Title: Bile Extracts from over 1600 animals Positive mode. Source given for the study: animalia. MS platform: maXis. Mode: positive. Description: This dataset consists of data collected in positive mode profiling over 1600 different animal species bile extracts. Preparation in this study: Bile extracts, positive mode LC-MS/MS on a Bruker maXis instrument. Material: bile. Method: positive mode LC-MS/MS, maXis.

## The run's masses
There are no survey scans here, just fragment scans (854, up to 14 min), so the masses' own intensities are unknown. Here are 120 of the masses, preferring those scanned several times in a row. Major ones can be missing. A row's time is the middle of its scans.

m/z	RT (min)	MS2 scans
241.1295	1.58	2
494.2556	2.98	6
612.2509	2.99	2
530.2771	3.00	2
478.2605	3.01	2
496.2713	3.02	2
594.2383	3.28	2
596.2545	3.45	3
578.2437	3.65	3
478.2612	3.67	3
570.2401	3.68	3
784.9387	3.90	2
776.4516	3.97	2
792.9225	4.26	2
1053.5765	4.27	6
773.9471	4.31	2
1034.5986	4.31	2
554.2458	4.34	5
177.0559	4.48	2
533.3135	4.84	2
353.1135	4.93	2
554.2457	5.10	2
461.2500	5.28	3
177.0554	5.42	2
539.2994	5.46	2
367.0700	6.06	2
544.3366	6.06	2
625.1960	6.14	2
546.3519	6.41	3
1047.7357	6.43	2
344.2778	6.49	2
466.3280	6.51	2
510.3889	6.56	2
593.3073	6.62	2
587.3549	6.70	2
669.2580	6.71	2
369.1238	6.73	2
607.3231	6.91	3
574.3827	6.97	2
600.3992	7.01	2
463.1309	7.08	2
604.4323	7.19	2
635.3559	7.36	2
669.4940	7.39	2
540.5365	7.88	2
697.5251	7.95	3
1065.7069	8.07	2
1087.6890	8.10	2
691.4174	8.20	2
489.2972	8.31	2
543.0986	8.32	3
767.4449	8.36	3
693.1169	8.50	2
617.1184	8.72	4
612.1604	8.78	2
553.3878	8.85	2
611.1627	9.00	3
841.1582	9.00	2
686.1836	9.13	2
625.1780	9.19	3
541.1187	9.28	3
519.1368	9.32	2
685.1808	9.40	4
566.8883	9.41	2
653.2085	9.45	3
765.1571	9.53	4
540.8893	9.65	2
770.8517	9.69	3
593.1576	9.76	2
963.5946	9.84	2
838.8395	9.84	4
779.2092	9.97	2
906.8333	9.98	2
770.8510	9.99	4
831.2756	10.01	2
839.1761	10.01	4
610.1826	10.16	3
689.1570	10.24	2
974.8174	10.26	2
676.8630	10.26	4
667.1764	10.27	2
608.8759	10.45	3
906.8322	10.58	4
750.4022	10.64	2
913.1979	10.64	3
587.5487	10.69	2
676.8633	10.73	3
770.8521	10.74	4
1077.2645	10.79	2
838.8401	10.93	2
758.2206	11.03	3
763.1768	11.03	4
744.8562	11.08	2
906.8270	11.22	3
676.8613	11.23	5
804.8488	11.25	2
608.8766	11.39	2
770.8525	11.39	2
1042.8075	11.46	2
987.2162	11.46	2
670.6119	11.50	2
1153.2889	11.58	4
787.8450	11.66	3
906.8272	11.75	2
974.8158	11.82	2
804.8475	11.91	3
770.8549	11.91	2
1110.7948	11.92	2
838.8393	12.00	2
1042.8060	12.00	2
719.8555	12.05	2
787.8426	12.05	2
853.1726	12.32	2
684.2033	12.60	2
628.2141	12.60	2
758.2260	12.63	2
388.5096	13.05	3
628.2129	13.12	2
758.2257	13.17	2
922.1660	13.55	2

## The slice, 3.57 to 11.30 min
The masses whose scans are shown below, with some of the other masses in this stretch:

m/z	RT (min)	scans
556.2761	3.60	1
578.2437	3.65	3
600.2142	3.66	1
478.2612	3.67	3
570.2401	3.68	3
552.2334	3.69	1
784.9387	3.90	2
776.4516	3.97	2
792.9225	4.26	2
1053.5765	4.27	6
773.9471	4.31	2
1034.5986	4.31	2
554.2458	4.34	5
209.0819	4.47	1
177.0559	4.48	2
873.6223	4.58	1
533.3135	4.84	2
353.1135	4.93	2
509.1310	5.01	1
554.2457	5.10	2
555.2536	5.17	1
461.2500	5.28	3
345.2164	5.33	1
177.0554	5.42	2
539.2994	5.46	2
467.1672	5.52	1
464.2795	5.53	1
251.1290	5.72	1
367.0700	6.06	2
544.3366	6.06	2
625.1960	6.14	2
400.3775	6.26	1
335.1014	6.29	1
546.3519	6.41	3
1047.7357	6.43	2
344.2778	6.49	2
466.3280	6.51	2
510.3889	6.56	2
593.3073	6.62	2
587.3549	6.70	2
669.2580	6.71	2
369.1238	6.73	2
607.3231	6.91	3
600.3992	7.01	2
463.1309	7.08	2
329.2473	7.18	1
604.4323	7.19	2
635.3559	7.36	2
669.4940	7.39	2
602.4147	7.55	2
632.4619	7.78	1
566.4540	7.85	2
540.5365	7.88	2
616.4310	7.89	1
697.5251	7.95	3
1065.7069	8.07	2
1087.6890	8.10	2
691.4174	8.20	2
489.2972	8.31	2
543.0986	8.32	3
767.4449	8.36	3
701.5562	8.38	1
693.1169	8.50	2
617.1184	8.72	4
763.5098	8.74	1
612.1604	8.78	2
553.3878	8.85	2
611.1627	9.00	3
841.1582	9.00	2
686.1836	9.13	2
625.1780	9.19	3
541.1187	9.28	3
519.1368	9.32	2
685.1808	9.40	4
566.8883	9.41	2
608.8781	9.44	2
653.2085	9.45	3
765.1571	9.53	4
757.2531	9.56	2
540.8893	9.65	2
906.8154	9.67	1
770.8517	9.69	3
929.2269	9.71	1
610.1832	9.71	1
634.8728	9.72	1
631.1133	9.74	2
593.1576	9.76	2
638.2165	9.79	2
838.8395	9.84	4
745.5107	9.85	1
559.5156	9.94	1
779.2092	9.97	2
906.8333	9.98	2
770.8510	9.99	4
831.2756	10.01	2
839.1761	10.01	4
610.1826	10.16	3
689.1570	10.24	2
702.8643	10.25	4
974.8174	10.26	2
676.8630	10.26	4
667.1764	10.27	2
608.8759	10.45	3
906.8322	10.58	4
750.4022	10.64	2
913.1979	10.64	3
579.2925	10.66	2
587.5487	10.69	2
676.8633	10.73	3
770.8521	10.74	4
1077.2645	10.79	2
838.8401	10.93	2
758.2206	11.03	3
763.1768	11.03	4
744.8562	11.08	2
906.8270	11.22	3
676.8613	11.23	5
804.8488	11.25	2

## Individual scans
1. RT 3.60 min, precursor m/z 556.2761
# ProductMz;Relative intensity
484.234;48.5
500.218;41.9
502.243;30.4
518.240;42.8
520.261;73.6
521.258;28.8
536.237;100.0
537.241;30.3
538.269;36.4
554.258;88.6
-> Mass differences fit H2O to 538.269, 3 H2O to 502.243. Formula: undetermined. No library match.

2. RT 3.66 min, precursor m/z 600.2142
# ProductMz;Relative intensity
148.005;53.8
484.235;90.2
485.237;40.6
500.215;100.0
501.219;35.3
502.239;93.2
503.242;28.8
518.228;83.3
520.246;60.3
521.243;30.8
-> Mass differences fit HPO3 to 520.246, H3PO4 to 502.239. Formula: undetermined. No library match.

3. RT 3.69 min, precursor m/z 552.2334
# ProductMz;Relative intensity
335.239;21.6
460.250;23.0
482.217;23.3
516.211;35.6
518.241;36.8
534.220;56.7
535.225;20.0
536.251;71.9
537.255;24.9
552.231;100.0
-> Mass differences fit 2 H2O to 516.211. Formula: undetermined. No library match.

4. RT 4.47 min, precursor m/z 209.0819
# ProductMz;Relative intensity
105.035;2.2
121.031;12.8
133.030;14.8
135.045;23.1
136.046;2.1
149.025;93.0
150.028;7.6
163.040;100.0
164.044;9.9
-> Ion formula probably C11H13O4+. This scan alone may not settle the call.

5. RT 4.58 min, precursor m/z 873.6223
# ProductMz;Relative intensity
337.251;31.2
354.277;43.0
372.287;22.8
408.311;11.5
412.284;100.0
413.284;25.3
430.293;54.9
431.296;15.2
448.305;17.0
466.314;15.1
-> Ion C50H85N2O10+, likely [M+NH4]+ of C50H81NO10; structure open. Confidence 0.74.
Chance of each structure:
  CC(CCC(=O)NCC(=O)OC1CCC2(C)C(C1)CC(O)C1C2CC(O)C2(C)C(C(C)CCC(=O)O)CCC12)C1CCC2C3C(O)CC4CC(O)CCC4(C)C3CC(O)C12C as [M+NH4]+, p=0.20
  CC(CCC(=O)NC(O)C(O)NC(=O)CCC(C)C1CCC2C3C(O)CC4CC(O)CCC4(C)C3CC(O)C12C)C1CCC2C3C(O)CC4CC(O)CCC4(C)C3CC(O)C12C as [M+H]+ (in silico), p=0.06
  CC(CCC(=O)OC1CCC2(C)C(C1)CC(O)C1C2CC(O)C2(C)C(C(C)CCC(=O)NCC(=O)O)CCC12)C1CCC2C3C(O)CC4CC(O)CCC4(C)C3CC(O)C12C as [M+NH4]+, p=0.05
  none of these, p=0.69
Assigned peaks:
  408.311: C24H42NO4+
  412.284: C26H38NO3+
  430.293: C26H40NO4+
  448.305: C26H42NO5+

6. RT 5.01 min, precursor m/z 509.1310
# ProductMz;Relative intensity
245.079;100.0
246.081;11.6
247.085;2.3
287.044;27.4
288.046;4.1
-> Ranked ion formulas (unconfirmed): C22H26N2O10P+, score 0.10. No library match.

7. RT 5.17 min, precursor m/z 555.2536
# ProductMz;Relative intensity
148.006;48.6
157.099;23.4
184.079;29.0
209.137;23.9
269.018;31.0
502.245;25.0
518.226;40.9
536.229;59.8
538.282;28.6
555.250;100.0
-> Ion formula probably C26H44KO10+. This ion alone may not settle the call.

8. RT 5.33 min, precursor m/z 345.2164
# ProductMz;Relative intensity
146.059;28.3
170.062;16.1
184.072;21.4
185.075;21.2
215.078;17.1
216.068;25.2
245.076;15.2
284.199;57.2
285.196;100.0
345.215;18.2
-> Ion formula probably C20H29N2O3+. Confidence 0.52.
Assigned peaks:
  146.059: C9H8NO+
  284.199: C19H26NO+ loss of CH3NO2
  285.196: C18H25N2O+ loss of C2H4O2
  345.215: precursor

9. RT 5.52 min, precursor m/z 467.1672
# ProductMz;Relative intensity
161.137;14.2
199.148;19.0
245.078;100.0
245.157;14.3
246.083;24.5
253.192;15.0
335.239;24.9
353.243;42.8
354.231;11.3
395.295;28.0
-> Ion formula probably C24H28NaO8+. Much of the strong signal is not assigned to this ion.

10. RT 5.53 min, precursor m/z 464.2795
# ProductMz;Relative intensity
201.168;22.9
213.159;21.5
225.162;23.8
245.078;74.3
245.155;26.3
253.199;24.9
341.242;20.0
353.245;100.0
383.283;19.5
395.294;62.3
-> Ion formula probably C26H42NO4S+. This scan alone may not settle the call. Confidence 0.72.
Assigned peaks:
  201.168: C12H25S+
  225.162: C17H21+
  245.155: C16H21O2+
  253.199: C16H29S+
  353.245: C24H33O2+

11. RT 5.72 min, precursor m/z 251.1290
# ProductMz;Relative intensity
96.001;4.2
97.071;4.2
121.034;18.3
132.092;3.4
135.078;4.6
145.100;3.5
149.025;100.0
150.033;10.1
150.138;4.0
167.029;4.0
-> Ranked ion formulas (unconfirmed): C15H15N4+, score 0.34. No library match.

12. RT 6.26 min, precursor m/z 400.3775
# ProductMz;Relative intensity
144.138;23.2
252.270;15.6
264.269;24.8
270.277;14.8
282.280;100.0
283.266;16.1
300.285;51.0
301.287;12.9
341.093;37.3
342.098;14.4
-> Ion formula probably C24H50NO3+.

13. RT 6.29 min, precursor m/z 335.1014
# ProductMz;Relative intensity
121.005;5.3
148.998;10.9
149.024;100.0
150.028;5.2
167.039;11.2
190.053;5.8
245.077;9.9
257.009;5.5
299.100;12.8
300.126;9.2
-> Ion C16H21ClNaO4+, likely [M+Na]+ of C16H21ClO4; structure open. Confidence 0.87.
Chance of each structure for C16H21ClO4 [M+Na]+:
  1-O-butyl 2-O-(1-chlorobutyl) benzene-1,2-dicarboxylate, CCCCOC(=O)c1ccccc1C(=O)OC(Cl)CCC, p=0.07
  1-O-butyl 2-O-(4-chlorobutyl) benzene-1,2-dicarboxylate, CCCCOC(=O)c1ccccc1C(=O)OCCCCCl, p=0.06
  none of these, p=0.87
Assigned peaks:
  148.998: C3H7ClNaO3+
  149.024: C8H5O3+
  245.077: C12H14NaO4+ loss of C4H7Cl

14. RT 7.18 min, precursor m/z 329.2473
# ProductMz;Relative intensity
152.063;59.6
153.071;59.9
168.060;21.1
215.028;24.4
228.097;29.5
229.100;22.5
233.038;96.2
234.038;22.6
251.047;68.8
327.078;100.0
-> Ion formula probably C22H33O2+. This scan alone may not settle the call. Much of the strong signal is not assigned to this ion.

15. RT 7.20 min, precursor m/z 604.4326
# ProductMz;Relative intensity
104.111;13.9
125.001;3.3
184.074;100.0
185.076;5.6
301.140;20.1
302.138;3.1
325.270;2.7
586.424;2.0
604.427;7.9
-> Ion C32H63NO7P+, likely [M+H]+ of C32H62NO7P; structure open. Confidence 0.81. Class: Glycerophospholipids.
Assigned peaks:
  301.140: C11H26O7P+
  604.427: precursor

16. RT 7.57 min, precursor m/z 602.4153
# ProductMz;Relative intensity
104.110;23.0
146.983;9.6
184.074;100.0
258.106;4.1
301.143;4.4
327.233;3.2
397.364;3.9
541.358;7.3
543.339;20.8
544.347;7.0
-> Tentatively the lipid LPC 24:3 (C32H60NO7P, [M+H]+). Confidence 0.55.
Assigned peaks:
  146.983: C4H4O4P+

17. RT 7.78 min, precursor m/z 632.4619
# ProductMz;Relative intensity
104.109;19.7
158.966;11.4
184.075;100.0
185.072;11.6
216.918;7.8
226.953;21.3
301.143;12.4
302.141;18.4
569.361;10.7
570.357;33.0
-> Likely the lipid PC O-26:2 (C34H66NO7P, [M+H]+). Confidence 0.76.

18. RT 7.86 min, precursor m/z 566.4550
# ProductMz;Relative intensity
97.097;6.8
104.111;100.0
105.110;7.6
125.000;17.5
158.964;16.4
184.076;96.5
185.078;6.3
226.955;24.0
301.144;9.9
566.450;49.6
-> Ion formula probably C30H65NO6P+. This scan alone may not settle the call.

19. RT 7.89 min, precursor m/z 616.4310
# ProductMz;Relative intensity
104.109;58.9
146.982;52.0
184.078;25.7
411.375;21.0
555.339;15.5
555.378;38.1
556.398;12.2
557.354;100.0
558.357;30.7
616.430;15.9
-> Ion formula probably C31H64NNaO7P+. Confidence 0.52. Class: Glycerophospholipids.
Assigned peaks:
  146.982: C2H5NaO4P+
  555.378: C29H57NaO6P+ loss of C2H7NO
  557.354: C28H55NaO7P+ loss of C3H9N
  616.430: precursor

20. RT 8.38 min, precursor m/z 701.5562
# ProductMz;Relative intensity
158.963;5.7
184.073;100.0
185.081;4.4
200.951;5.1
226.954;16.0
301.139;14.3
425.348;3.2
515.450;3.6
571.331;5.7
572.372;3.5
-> Likely the lipid SM 34:2;O2 (C39H77N2O6P, [M+H]+). Confidence 0.76.
Assigned peaks:
  184.073: C5H15NO4P+

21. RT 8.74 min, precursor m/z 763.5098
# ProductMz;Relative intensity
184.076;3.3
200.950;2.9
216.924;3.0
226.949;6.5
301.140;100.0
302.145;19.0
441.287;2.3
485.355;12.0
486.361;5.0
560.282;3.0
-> Ion formula probably C43H73NO8P+. What was isolated is the M+1 isotope of that ion. Confidence 0.61.

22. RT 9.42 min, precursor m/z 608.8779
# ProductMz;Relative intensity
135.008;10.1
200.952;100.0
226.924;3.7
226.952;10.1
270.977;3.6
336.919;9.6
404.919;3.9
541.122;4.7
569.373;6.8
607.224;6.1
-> Likely inorganic or metal-containing ion. Confidence 0.80.

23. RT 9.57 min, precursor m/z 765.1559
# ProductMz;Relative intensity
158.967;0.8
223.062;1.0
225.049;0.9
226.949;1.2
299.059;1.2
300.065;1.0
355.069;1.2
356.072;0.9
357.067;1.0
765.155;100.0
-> Likely siloxane background ion. This scan alone may not settle the call. Confidence 0.93.

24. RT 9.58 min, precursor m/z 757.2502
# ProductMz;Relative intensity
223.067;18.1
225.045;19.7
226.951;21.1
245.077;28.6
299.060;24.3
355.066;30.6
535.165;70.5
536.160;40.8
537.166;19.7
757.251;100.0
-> Likely siloxane background ion. Confidence 0.95.

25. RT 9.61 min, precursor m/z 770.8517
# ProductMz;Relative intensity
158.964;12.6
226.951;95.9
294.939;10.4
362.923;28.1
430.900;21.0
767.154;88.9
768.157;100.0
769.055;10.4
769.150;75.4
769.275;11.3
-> Likely salt cluster ion. This scan alone may not settle the call. Confidence 0.87.

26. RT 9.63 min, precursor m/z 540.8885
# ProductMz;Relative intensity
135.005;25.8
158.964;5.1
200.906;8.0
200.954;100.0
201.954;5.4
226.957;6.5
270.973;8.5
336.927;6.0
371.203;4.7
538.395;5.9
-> Likely inorganic or metal-containing ion. Confidence 0.80.

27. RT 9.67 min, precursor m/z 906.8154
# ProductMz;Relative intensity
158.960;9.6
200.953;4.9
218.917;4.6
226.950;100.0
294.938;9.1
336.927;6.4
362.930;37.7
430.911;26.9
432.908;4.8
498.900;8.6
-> Probably not a sample metabolite as such: salt cluster ion, C13H13O26Na14+. Confidence 0.90.

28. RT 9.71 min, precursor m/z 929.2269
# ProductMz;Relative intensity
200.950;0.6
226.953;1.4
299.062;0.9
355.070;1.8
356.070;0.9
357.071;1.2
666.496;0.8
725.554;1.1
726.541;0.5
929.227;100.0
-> Likely siloxane background ion. This scan alone may not settle the call. Confidence 0.93.

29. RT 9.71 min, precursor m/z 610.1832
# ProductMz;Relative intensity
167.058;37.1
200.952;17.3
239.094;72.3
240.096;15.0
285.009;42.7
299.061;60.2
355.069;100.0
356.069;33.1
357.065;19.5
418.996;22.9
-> Likely siloxane background ion. This scan alone may not settle the call. Confidence 0.93.

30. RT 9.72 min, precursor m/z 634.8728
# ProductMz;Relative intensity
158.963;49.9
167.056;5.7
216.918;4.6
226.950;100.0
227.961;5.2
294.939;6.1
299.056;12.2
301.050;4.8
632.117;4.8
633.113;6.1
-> Likely salt cluster ion. Confidence 0.80.

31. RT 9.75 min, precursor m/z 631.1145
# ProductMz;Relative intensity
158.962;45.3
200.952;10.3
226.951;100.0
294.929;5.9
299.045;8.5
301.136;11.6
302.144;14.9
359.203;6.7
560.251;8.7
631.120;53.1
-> Likely inorganic or metal-containing ion. Confidence 0.80.

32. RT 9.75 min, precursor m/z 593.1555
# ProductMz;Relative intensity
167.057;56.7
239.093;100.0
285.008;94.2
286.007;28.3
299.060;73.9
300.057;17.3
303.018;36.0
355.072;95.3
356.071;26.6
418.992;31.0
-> Likely siloxane background ion. Confidence 0.95.

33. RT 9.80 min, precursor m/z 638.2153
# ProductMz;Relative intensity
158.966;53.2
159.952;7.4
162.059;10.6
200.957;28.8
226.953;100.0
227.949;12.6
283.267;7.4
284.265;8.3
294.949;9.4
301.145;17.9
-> Ion formula probably C30H30F6N5O4+. This ion alone may not settle the call. Much of the strong signal is not assigned to this ion.

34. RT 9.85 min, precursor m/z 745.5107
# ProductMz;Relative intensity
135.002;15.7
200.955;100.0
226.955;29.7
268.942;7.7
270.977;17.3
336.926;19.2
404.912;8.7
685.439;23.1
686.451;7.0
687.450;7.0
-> Ion formula probably C39H74N2O9P+. This scan alone may not settle the call. Confidence 0.77.
Assigned peaks:
  685.439: C37H66O9P+ loss of C2H8N2

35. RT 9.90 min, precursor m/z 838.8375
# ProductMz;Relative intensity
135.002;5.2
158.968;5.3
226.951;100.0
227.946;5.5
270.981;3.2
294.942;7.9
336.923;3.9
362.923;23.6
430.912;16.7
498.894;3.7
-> Likely salt cluster ion. Confidence 0.89.

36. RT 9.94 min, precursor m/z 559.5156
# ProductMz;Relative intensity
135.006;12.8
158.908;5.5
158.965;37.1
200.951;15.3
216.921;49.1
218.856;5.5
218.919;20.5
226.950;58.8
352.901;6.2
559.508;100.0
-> Likely inorganic or metal-containing ion. Confidence 0.80.

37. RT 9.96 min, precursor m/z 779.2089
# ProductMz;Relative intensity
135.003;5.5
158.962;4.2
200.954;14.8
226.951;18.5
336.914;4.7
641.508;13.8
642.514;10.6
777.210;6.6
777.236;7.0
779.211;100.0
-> Likely siloxane background ion. This scan alone may not settle the call. Confidence 0.93.

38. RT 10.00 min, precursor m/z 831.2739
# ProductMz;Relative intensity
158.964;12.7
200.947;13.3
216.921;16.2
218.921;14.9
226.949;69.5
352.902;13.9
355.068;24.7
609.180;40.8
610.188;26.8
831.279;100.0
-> Likely siloxane background ion. This scan alone may not settle the call. Confidence 0.93.

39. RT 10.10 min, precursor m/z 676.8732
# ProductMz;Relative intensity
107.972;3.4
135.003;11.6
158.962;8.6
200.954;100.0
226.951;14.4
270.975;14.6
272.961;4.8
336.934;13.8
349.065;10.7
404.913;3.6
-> Likely inorganic or metal-containing ion. Confidence 0.80.

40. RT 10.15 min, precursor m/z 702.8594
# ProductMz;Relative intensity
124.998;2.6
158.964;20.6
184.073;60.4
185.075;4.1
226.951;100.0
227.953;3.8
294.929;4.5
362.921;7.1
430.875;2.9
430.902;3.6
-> Likely salt cluster ion. This scan alone may not settle the call. Confidence 0.79.

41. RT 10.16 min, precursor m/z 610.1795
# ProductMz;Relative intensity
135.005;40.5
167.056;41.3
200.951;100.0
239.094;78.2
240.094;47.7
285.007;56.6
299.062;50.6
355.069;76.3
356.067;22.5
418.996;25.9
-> Likely siloxane background ion. Confidence 0.95.

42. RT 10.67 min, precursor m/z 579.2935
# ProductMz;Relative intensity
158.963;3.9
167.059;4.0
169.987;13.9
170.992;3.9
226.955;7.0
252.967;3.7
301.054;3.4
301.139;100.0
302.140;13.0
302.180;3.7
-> Ion formula probably C32H44NaO8+. This scan alone may not settle the call. Confidence 0.70.
Assigned peaks:
  301.139: C16H22NaO4+

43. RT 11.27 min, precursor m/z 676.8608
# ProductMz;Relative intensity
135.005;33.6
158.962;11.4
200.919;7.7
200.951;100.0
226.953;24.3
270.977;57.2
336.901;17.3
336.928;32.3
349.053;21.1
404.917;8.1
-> Likely inorganic or metal-containing ion. Confidence 0.80.

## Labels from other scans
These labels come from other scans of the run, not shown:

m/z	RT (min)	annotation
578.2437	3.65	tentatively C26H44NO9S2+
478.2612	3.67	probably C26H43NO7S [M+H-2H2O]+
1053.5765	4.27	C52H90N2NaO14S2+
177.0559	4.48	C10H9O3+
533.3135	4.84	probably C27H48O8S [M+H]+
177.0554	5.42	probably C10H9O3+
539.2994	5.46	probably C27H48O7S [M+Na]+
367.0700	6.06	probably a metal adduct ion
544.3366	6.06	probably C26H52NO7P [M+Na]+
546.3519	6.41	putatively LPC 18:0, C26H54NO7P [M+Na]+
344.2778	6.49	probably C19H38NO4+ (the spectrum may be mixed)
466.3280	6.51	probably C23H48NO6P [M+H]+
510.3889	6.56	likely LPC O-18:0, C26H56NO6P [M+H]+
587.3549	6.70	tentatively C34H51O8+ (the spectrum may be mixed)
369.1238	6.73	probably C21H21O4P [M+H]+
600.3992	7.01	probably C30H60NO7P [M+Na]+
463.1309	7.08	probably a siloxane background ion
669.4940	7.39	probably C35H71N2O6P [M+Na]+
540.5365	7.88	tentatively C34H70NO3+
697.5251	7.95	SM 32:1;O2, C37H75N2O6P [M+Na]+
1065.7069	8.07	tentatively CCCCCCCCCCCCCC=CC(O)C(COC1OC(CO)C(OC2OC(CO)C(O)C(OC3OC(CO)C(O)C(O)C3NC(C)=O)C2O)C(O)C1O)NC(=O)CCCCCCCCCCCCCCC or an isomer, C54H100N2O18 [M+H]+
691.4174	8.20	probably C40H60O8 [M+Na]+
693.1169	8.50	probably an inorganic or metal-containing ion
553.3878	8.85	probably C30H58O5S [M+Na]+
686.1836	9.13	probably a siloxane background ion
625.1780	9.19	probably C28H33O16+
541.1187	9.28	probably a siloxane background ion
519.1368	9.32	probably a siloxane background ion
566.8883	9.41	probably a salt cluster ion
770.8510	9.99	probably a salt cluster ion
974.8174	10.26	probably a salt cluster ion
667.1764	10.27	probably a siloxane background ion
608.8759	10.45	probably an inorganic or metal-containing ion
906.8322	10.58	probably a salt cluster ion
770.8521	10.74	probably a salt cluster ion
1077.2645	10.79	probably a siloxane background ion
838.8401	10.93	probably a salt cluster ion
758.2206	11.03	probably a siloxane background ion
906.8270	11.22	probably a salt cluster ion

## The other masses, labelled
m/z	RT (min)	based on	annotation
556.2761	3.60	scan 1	not assigned
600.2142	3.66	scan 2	not assigned
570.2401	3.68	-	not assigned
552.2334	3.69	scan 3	not assigned
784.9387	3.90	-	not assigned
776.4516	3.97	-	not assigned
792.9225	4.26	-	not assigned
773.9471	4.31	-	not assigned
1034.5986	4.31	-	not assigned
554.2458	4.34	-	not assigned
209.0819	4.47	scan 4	tentatively C11H13O4+
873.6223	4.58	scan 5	probably C50H81NO10 [M+NH4]+
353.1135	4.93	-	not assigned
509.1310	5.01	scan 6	not assigned
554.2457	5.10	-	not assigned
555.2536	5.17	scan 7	tentatively C26H44KO10+
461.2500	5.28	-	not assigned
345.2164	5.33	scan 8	tentatively C20H29N2O3+
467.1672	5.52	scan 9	tentatively C24H28NaO8+ (the spectrum may be mixed)
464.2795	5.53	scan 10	tentatively C26H42NO4S+
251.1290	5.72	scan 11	not assigned
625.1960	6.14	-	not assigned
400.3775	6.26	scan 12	tentatively C24H50NO3+
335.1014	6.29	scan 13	probably C16H21ClO4 [M+Na]+
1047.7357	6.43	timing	probably [2M+H]+ of the molecule that gives 546.3519 (putatively LPC 18:0)
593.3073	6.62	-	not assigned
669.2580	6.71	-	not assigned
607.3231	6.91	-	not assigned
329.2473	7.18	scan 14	tentatively C22H33O2+ (the spectrum may be mixed)
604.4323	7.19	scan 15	probably C32H62NO7P [M+H]+
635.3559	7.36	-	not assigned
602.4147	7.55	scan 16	tentatively LPC 24:3, C32H60NO7P [M+H]+
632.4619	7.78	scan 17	likely PC O-26:2, C34H66NO7P [M+H]+
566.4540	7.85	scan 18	tentatively C30H65NO6P+
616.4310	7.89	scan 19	tentatively C31H64NNaO7P+
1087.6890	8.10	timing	probably [M+Na]+ of the molecule that gives 1065.7069 (C54H100N2O18)
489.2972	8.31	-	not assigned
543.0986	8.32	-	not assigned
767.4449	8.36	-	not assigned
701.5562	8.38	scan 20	likely SM 34:2;O2, C39H77N2O6P [M+H]+
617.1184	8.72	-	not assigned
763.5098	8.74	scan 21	perhaps an isotope peak of C43H73NO8P+
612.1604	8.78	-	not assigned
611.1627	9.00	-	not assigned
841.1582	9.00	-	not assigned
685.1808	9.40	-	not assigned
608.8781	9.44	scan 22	probably an inorganic or metal-containing ion
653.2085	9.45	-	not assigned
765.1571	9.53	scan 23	probably a siloxane background ion
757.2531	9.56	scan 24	probably a siloxane background ion
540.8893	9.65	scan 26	probably an inorganic or metal-containing ion
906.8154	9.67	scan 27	probably a salt cluster ion
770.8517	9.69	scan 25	probably a salt cluster ion
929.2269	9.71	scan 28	probably a siloxane background ion
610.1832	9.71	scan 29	probably a siloxane background ion
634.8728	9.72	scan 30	probably a salt cluster ion
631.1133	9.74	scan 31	probably an inorganic or metal-containing ion
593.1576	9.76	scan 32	probably a siloxane background ion
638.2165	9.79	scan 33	tentatively C30H30F6N5O4+ (the spectrum may be mixed)
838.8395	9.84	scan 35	probably a salt cluster ion
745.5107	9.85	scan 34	tentatively C39H74N2O9P+
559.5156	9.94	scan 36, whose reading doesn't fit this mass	not assigned
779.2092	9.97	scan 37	probably a siloxane background ion
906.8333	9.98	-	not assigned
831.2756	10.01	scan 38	probably a siloxane background ion
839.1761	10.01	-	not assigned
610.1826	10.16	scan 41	probably a siloxane background ion
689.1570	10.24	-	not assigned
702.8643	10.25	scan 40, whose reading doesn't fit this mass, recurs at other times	not assigned (perhaps background, or a peak's tail)
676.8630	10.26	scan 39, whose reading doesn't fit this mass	not assigned
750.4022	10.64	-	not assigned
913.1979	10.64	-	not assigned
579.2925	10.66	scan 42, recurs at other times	tentatively C32H44NaO8+ (perhaps background, or a peak's tail)
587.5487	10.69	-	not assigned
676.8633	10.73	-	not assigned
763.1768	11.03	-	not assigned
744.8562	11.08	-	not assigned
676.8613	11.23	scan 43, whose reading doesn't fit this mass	not assigned
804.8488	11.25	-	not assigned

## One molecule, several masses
- At 6.41 min, 2 masses probably come from one molecule, putatively LPC 18:0 (C26H54NO7P): 546.3519 [M+Na]+ and 1047.7357 [2M+H]+.
- At 8.07 min, 2 masses probably come from one molecule, tentatively CCCCCCCCCCCCCC=CC(O)C(COC1OC(CO)C(OC2OC(CO)C(O)C(OC3OC(CO)C(O)C(O)C3NC(C)=O)C2O)C(O)C1O)NC(=O)CCCCCCCCCCCCCCC or an isomer (C54H100N2O18): 1065.7069 [M+H]+ and 1087.6890 [M+Na]+.